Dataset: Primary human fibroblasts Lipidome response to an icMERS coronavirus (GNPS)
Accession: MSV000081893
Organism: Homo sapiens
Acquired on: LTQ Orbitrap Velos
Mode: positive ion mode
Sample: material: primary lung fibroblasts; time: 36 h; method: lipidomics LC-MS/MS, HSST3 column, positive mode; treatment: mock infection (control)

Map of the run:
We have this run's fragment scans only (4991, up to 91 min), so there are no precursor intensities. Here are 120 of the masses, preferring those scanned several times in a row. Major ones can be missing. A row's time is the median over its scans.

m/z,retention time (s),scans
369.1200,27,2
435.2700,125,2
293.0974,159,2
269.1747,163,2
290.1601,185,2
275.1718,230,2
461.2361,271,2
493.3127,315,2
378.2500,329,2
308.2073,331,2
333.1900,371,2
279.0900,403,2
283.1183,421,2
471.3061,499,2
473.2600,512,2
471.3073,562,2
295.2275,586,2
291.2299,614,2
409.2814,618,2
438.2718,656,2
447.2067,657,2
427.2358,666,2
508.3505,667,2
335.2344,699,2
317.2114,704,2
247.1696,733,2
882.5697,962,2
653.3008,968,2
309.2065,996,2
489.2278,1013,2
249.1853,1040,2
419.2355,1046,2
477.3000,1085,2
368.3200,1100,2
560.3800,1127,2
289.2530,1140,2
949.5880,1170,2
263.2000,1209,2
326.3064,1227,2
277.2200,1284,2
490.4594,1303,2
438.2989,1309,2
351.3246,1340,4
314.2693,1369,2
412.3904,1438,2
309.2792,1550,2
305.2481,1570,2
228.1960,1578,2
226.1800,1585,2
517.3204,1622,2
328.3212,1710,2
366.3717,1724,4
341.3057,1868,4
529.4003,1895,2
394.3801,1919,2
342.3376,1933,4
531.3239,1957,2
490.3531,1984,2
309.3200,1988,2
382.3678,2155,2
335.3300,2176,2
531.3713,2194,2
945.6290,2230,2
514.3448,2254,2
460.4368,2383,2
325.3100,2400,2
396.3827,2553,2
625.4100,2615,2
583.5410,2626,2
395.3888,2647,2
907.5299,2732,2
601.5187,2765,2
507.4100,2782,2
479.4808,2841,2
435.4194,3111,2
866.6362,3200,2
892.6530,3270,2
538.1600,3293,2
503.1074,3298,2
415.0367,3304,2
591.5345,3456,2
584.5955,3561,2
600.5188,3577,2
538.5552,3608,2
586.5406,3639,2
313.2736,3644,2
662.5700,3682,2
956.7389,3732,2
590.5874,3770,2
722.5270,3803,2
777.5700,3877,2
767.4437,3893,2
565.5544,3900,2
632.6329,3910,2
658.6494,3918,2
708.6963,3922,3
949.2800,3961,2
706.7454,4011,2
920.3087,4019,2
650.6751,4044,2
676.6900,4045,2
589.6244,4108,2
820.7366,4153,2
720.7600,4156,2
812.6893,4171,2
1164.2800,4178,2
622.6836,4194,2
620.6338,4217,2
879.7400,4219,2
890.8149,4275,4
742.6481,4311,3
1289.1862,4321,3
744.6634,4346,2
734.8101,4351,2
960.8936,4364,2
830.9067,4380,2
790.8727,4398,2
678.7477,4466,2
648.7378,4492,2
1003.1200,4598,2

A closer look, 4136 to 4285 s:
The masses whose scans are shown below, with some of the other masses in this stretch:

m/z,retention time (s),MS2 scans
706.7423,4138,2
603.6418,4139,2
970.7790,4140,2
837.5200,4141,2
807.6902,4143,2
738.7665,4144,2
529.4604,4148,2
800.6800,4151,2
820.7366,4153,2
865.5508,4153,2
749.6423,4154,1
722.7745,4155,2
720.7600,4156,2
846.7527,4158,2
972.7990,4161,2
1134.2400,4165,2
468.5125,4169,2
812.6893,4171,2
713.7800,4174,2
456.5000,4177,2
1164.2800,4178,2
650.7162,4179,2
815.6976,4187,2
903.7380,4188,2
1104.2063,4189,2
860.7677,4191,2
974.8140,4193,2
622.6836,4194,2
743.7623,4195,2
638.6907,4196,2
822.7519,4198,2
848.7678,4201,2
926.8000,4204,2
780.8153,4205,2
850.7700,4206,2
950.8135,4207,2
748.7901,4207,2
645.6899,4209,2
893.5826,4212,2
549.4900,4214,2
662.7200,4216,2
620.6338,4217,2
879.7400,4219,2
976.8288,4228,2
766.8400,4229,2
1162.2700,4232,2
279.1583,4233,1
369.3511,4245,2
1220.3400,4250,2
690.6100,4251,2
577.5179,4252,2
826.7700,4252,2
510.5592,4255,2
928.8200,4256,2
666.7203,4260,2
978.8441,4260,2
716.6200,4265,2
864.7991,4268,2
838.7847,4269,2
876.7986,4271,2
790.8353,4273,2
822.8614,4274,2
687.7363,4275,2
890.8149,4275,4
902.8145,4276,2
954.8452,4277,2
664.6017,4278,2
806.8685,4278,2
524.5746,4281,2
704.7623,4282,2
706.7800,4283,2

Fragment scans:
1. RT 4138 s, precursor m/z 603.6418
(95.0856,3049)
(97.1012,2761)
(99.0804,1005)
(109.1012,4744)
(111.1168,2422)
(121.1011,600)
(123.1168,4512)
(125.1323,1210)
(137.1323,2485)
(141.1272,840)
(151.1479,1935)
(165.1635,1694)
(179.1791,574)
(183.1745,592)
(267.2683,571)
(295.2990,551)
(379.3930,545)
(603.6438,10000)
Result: Tentative composition C42H83O+.
Annotated peaks:
95.0856: C7H11+
97.1012: C7H13+
99.0804: C6H11O+
109.1012: C8H13+
111.1168: C8H15+
121.1011: C9H13+
123.1168: C9H15+
125.1323: C9H17+
137.1323: C10H17+
141.1272: C9H17O+
151.1479: C11H19+
165.1635: C12H21+
179.1791: C13H23+
183.1745: C12H23O+
267.2683: C18H35O+
295.2990: C20H39O+
379.3930: C26H51O+
603.6438: C42H83O+ precursor

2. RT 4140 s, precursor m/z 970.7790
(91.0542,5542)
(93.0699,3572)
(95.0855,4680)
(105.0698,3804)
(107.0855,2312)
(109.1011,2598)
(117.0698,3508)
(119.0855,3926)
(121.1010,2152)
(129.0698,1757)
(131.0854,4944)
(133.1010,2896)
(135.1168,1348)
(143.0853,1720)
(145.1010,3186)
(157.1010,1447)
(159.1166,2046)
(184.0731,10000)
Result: Ion C63H104NO6+; neutral C63H100O6, RDBE 14; structure open.
Annotated peaks:
91.0542: C7H7+
93.0699: C7H9+
95.0855: C7H11+
105.0698: C8H9+
107.0855: C8H11+
109.1011: C8H13+
117.0698: C9H9+
119.0855: C9H11+
121.1010: C9H13+
129.0698: C10H9+
131.0854: C10H11+
133.1010: C10H13+
135.1168: C10H15+
143.0853: C11H11+
145.1010: C11H13+
157.1010: C12H13+
159.1166: C12H15+

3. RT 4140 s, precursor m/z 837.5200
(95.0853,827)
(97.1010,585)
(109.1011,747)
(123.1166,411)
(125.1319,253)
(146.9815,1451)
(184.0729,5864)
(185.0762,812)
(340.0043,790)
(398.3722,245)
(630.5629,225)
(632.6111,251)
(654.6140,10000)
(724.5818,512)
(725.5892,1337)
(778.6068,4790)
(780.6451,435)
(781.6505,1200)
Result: Small ions: 109.1011 C8H13+, 97.1010 C7H13+, 95.0853 C7H11+.

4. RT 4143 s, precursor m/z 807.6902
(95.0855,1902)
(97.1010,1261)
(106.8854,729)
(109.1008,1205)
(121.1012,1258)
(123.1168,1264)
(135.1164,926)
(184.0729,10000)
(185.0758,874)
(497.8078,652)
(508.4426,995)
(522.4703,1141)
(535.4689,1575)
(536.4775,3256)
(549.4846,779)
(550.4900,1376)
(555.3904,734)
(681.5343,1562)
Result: Small ions: 135.1164 C10H15+, 123.1168 C9H15+, 121.1012 C9H13+, 109.1008 C8H13+, 97.1010 C7H13+, 95.0855 C7H11+.

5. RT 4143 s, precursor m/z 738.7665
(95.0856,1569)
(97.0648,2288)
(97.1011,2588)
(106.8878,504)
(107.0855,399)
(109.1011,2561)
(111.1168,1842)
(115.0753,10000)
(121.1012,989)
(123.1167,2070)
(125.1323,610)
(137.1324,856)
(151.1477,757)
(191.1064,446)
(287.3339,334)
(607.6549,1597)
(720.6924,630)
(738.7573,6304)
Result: Small ions: 151.1477 C11H19+, 137.1324 C10H17+, 125.1323 C9H17+, 123.1167 C9H15+, 121.1012 C9H13+, 111.1168 C8H15+, 109.1011 C8H13+, 97.1011 C7H13+, 95.0856 C7H11+. Formula candidates: C48H100NO3+, score 0.20.

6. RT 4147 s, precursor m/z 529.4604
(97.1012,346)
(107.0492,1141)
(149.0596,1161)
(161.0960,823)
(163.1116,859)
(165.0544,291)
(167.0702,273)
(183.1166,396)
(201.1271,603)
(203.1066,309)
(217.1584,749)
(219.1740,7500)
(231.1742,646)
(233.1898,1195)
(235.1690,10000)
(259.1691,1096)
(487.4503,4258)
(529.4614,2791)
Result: Tentative composition C35H61O3+.
Annotated peaks:
107.0492: C7H7O+
149.0596: C9H9O2+
161.0960: C11H13O+
163.1116: C11H15O+
201.1271: C14H17O+
217.1584: C15H21O+
219.1740: C15H23O+
231.1742: C16H23O+
233.1898: C16H25O+
235.1690: C15H23O2+
259.1691: C17H23O2+
487.4503: C33H59O2+ (C2H2O lost)
529.4614: C35H61O3+ precursor
Possible structures for C35H60O3 [M+H]+ (probability):
CCCCCCCCCCCCCCCCCCOC(=O)C=Cc1cc(C(C)(C)C)c(O)c(C(C)(C)C)c1: 0.12
other: 0.88

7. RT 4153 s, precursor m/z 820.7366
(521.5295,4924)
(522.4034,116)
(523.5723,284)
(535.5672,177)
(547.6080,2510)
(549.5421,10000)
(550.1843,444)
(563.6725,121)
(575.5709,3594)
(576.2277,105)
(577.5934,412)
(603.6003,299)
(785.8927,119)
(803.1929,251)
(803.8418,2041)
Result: Tentative composition C51H98NO6+. This scan alone may not settle the call.

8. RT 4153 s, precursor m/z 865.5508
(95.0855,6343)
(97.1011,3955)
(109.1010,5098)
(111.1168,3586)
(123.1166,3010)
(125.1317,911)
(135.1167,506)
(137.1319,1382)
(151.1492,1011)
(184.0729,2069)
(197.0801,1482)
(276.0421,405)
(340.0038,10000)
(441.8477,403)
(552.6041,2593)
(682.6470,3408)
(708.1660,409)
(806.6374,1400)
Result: Small ions: 151.1492 C11H19+, 137.1319 C10H17+, 135.1167 C10H15+, 125.1317 C9H17+, 123.1166 C9H15+, 111.1168 C8H15+, 109.1010 C8H13+, 97.1011 C7H13+, 95.0855 C7H11+.

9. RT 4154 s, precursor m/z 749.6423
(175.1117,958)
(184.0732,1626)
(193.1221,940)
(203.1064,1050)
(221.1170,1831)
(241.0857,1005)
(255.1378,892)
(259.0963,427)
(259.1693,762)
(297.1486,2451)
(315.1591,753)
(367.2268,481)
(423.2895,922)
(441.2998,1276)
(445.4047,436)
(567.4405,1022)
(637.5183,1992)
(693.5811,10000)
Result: Neutral losses: C4H8 to 693.5811. Formula candidates: C50H85O4+, score 0.35.

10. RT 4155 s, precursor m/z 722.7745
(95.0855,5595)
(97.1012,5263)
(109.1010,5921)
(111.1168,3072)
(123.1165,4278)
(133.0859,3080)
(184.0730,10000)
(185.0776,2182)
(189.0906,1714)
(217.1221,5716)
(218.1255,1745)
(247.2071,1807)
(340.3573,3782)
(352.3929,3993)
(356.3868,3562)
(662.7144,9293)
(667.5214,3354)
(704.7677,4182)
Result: Small ions: 123.1165 C9H15+, 111.1168 C8H15+, 109.1010 C8H13+, 97.1012 C7H13+, 95.0855 C7H11+.

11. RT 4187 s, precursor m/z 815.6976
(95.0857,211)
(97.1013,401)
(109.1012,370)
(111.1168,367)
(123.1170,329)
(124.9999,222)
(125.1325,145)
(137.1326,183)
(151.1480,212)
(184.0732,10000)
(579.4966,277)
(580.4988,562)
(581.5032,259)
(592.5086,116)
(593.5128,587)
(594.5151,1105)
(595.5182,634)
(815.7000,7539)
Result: Level 3: SM 42:1;O2 | C47H95N2O6P | [M+H]+.
Annotated peaks:
97.1013: C7H13+
184.0732: C5H15NO4P+
815.7000: C47H96N2O6P+ precursor

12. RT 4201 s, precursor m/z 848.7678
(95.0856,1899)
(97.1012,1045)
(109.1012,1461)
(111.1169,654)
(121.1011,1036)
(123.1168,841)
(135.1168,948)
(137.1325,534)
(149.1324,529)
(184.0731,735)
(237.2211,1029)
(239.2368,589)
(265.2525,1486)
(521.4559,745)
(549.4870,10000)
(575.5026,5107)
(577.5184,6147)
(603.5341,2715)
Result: Level 3: TG 50:2 | C53H98O6 | [M+NH4]+.
Annotated peaks:
95.0856: C7H11+
97.1012: C7H13+
109.1012: C8H13+
111.1169: C8H15+
121.1011: C9H13+
123.1168: C9H15+
135.1168: C10H15+
137.1325: C10H17+
149.1324: C11H17+
237.2211: C16H29O+
239.2368: C16H31O+
265.2525: C18H33O+
521.4559: C33H61O4+
549.4870: C35H65O4+
575.5026: C37H67O4+
577.5184: C37H69O4+
603.5341: C39H71O4+

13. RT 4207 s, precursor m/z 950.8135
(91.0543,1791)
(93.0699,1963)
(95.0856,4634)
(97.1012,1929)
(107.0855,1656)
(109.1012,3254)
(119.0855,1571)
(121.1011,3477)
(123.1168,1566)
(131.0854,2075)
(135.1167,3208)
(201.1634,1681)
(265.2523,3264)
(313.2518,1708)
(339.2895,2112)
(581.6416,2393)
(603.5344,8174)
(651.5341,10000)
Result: Level 3: TG 58:7 | C61H104O6 | [M+NH4]+.
Annotated peaks:
91.0543: C7H7+
93.0699: C7H9+
95.0856: C7H11+
97.1012: C7H13+
107.0855: C8H11+
109.1012: C8H13+
119.0855: C9H11+
121.1011: C9H13+
123.1168: C9H15+
131.0854: C10H11+
135.1167: C10H15+
201.1634: C15H21+
265.2523: C18H33O+
313.2518: C22H33O+
339.2895: C21H39O3+
603.5344: C39H71O4+
651.5341: C43H71O4+

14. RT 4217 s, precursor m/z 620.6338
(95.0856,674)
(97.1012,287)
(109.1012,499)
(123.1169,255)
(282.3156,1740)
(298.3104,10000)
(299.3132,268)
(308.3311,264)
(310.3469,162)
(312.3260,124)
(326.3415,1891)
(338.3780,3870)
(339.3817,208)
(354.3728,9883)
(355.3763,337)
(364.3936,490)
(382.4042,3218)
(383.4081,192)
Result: Ion formula C41H82NO2+; adduct and structure open.
Annotated peaks:
95.0856: C7H11+
109.1012: C8H13+
282.3156: C19H40N+
298.3104: C19H40NO+
326.3415: C21H44NO+
338.3780: C23H48N+
354.3728: C23H48NO+
364.3936: C25H50N+
382.4042: C25H52NO+

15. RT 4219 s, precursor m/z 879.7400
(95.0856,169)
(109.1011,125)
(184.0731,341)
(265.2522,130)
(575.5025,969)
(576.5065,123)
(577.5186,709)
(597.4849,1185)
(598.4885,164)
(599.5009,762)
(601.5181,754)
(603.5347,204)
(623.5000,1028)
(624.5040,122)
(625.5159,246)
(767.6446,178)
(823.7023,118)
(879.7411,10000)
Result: C55H100NaO6+; most likely C55H100O6 as [M+Na]+. No structure assigned.
Annotated peaks:
95.0856: C7H11+
109.1011: C8H13+
265.2522: C18H33O+
623.5000: C39H68NaO4+
879.7411: C55H100NaO6+ precursor

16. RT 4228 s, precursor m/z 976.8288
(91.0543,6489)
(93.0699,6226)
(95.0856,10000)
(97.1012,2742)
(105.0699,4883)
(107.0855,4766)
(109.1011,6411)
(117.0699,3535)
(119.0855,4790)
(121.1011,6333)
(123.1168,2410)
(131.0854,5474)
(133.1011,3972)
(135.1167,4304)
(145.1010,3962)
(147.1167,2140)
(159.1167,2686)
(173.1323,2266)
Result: Tentative composition C63H110NO6+.
Annotated peaks:
91.0543: C7H7+
93.0699: C7H9+
95.0856: C7H11+
97.1012: C7H13+
105.0699: C8H9+
107.0855: C8H11+
109.1011: C8H13+
117.0699: C9H9+
119.0855: C9H11+
121.1011: C9H13+
123.1168: C9H15+
131.0854: C10H11+
133.1011: C10H13+
135.1167: C10H15+
145.1010: C11H13+
147.1167: C11H15+
159.1167: C12H15+
173.1323: C13H17+

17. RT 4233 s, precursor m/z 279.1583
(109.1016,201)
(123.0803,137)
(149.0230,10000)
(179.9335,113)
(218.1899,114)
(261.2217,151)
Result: [M+H]+ of C16H22O4; a weak lead is Dibutyl phthalate, CCCCOC(=O)c1ccccc1C(=O)OCCCC or something close to it. Class: Benzene and substituted derivatives.
Annotated peaks:
149.0230: C8H5O3+ (C8H18O lost)

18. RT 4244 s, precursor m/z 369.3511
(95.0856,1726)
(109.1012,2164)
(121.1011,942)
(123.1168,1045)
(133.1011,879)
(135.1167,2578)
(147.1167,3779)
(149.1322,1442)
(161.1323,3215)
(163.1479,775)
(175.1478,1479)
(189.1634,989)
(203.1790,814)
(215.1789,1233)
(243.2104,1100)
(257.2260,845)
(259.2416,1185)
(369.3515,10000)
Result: Ion formula C27H45+; adduct and structure open. Class: Steroids and steroid derivatives.
Annotated peaks:
95.0856: C7H11+
109.1012: C8H13+
121.1011: C9H13+
123.1168: C9H15+
133.1011: C10H13+
135.1167: C10H15+
147.1167: C11H15+
149.1322: C11H17+
161.1323: C12H17+
163.1479: C12H19+
175.1478: C13H19+ (C14H26 lost)
189.1634: C14H21+ (C13H24 lost)
203.1790: C15H23+ (C12H22 lost)
215.1789: C16H23+ (C11H22 lost)
243.2104: C18H27+ (C9H18 lost)
257.2260: C19H29+ (C8H16 lost)
259.2416: C19H31+ (C8H14 lost)
369.3515: C27H45+ precursor

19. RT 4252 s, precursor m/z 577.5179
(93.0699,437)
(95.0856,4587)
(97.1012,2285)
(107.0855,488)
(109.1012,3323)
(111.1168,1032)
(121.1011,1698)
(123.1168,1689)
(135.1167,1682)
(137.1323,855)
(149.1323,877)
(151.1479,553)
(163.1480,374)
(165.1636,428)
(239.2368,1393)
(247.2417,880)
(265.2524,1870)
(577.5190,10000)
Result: Ion formula C37H69O4+; adduct and structure open. Class: Glycerolipids.
Annotated peaks:
93.0699: C7H9+
95.0856: C7H11+
97.1012: C7H13+
107.0855: C8H11+
109.1012: C8H13+
111.1168: C8H15+
121.1011: C9H13+
123.1168: C9H15+
135.1167: C10H15+
137.1323: C10H17+
149.1323: C11H17+
151.1479: C11H19+
163.1480: C12H19+
165.1636: C12H21+
239.2368: C16H31O+
247.2417: C18H31+
265.2524: C18H33O+
577.5190: C37H69O4+ precursor

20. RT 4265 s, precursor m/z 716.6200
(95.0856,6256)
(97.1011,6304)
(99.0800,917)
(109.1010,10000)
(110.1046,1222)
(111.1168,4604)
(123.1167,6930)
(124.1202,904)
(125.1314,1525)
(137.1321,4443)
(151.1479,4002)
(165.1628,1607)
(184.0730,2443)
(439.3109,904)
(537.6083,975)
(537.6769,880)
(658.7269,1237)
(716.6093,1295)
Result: Formula candidates: C45H82NO5+, score 0.59. The first would be C45H78O5 as [M+NH4]+. Assuming C45H82NO5+: fragment formulas: 165.1628 C12H21+, 151.1479 C11H19+, 137.1321 C10H17+, 125.1314 C9H17+, 123.1167 C9H15+, 111.1168 C8H15+, 109.1010 C8H13+, 99.0800 C6H11O+, 97.1011 C7H13+, 95.0856 C7H11+.

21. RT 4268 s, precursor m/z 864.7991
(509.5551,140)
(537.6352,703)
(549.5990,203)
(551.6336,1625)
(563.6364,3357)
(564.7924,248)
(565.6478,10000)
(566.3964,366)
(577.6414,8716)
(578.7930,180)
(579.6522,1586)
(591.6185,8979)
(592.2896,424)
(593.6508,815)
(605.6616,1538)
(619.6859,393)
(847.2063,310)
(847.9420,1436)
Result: Tentative composition C54H106NO6+. This scan alone may not settle the call.

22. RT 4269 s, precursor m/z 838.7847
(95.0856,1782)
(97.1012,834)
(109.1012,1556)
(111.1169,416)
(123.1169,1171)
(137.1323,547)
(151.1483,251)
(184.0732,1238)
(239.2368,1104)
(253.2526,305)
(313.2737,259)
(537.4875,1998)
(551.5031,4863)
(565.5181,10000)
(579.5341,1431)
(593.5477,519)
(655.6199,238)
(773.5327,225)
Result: Level 3: TG 49:0 | C52H100O6 | [M+NH4]+.
Annotated peaks:
95.0856: C7H11+
97.1012: C7H13+
109.1012: C8H13+
111.1169: C8H15+
123.1169: C9H15+
137.1323: C10H17+
239.2368: C16H31O+
537.4875: C34H65O4+
551.5031: C35H67O4+
565.5181: C36H69O4+
579.5341: C37H71O4+
593.5477: C38H73O4+

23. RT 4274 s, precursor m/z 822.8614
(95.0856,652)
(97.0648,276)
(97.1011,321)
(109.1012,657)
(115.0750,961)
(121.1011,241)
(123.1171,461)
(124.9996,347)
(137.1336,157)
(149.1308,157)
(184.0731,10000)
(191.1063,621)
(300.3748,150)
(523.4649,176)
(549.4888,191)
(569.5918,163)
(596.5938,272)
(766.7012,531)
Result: Small ions: 109.1012 C8H13+, 95.0856 C7H11+.

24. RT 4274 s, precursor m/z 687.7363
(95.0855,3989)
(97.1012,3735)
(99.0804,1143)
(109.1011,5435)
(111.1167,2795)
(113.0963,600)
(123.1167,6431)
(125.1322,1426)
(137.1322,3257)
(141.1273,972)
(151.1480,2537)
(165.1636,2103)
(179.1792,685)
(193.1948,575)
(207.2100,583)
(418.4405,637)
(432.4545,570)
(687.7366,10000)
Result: Formula candidates: C48H95O+, score 0.68. The first would be C48H94O as [M+H]+. Assuming C48H95O+: assigned product ions: 207.2100 C15H27+, 193.1948 C14H25+, 179.1792 C13H23+, 165.1636 C12H21+, 151.1480 C11H19+, 141.1273 C9H17O+, 137.1322 C10H17+, 125.1322 C9H17+, 123.1167 C9H15+, 113.0963 C7H13O+, 111.1167 C8H15+, 109.1011 C8H13+, 99.0804 C6H11O+, 97.1012 C7H13+, 95.0855 C7H11+.

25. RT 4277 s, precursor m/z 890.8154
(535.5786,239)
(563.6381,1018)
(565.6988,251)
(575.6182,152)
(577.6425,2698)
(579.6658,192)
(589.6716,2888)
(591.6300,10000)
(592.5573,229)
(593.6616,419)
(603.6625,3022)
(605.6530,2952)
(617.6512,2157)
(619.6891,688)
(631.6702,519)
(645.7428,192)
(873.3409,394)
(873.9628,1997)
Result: Tentative composition C56H108NO6+. This scan alone may not settle the call.

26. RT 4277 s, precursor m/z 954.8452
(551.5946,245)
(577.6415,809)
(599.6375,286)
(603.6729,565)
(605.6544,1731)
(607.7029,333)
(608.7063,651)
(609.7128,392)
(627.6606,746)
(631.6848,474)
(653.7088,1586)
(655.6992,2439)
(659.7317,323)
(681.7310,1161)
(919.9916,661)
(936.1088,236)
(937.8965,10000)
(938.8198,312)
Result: Tentative composition C61H112NO6+. Some main peaks are unassigned, so the spectrum may be mixed.

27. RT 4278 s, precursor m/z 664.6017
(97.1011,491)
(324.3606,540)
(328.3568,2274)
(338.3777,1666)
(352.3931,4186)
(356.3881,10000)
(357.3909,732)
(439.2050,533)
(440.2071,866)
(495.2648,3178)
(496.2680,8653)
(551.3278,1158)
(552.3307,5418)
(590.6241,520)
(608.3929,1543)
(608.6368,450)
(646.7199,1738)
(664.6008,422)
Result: Tentative composition C45H78NO2+. This scan alone may not settle the call.

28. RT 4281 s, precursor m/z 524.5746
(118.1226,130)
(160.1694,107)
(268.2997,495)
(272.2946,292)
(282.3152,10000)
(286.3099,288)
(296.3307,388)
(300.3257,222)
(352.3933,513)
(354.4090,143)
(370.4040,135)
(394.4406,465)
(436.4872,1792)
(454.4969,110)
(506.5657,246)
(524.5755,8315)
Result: C35H74NO+; most likely C35H74NO as [M]+. No structure assigned.
Annotated peaks:
268.2997: C18H38N+
282.3152: C19H40N+
352.3933: C24H50N+ (C11H24O lost)
394.4406: C27H56N+ (C8H18O lost)
436.4872: C30H62N+ (C5H12O lost)
524.5755: C35H74NO+ precursor

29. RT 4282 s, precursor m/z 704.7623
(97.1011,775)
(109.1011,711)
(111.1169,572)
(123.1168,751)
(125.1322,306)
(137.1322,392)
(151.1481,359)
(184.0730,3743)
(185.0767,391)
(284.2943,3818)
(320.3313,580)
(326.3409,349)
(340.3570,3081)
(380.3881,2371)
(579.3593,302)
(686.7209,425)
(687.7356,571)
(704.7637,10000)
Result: Neutral losses: NH3 to 687.7356. Small ions: 151.1481 C11H19+, 137.1322 C10H17+, 125.1322 C9H17+, 123.1168 C9H15+, 111.1169 C8H15+, 109.1011 C8H13+, 97.1011 C7H13+.

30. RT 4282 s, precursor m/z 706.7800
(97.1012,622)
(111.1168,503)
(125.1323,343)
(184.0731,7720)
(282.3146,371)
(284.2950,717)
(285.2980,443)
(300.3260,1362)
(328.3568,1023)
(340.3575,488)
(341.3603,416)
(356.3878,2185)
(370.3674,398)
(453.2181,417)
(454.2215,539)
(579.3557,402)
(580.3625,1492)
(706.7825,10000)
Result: Small ions: 111.1168 C8H15+, 97.1012 C7H13+.

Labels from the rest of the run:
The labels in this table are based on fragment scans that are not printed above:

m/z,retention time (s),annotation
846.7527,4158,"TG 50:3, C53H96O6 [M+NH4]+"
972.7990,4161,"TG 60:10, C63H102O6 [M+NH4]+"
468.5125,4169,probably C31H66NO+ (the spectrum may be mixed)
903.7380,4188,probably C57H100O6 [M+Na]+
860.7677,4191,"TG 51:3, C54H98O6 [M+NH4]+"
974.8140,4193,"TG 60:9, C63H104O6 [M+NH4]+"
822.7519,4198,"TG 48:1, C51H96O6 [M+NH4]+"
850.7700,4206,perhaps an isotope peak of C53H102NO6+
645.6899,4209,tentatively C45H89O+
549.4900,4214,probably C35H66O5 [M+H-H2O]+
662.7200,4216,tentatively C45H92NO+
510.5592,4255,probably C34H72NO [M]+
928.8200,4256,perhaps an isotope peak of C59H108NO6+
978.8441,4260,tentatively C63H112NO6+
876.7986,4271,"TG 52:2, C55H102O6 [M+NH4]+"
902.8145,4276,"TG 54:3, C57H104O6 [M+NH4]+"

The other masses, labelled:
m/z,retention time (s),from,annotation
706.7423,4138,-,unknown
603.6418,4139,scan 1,tentatively C42H83O+
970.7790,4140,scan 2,C63H104NO6+
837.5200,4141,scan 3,unknown
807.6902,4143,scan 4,unknown
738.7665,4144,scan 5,unknown
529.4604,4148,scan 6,tentatively C35H61O3+
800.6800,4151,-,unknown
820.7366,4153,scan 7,tentatively C51H98NO6+
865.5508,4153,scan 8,unknown
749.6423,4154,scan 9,unknown
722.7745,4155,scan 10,unknown
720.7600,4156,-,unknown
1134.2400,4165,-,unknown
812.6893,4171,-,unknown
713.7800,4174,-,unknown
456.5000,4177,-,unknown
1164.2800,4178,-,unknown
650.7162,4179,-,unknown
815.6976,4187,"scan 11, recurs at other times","SM 42:1;O2, C47H95N2O6P [M+H]+ (perhaps background, or a peak's tail)"
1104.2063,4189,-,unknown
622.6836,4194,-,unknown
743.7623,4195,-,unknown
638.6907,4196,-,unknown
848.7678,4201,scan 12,"TG 50:2, C53H98O6 [M+NH4]+"
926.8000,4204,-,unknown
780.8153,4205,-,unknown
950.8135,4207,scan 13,"TG 58:7, C61H104O6 [M+NH4]+"
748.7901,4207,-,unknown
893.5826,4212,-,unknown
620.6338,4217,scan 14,C41H82NO2+
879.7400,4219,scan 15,probably C55H100O6 [M+Na]+
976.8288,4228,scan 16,tentatively C63H110NO6+
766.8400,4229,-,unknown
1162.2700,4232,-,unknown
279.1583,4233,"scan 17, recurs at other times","tentatively Dibutyl phthalate or an isomer, C16H22O4 [M+H]+, usually a lab contaminant (perhaps background, or a peak's tail)"
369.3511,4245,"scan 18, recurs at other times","C27H45+ (perhaps background, or a peak's tail)"
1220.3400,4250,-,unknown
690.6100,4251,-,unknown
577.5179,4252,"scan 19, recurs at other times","C37H69O4+ (perhaps background, or a peak's tail)"
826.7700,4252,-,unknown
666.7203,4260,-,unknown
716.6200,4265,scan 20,unknown
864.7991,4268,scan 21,tentatively C54H106NO6+
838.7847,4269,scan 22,"TG 49:0, C52H100O6 [M+NH4]+"
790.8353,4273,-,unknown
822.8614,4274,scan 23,unknown
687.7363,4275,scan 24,unknown
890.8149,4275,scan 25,tentatively C56H108NO6+
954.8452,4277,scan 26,tentatively C61H112NO6+ (the spectrum may be mixed)
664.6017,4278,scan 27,tentatively C45H78NO2+
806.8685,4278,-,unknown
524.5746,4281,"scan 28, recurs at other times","probably C35H74NO [M]+ (perhaps background, or a peak's tail)"
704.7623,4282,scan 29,unknown
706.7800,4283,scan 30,unknown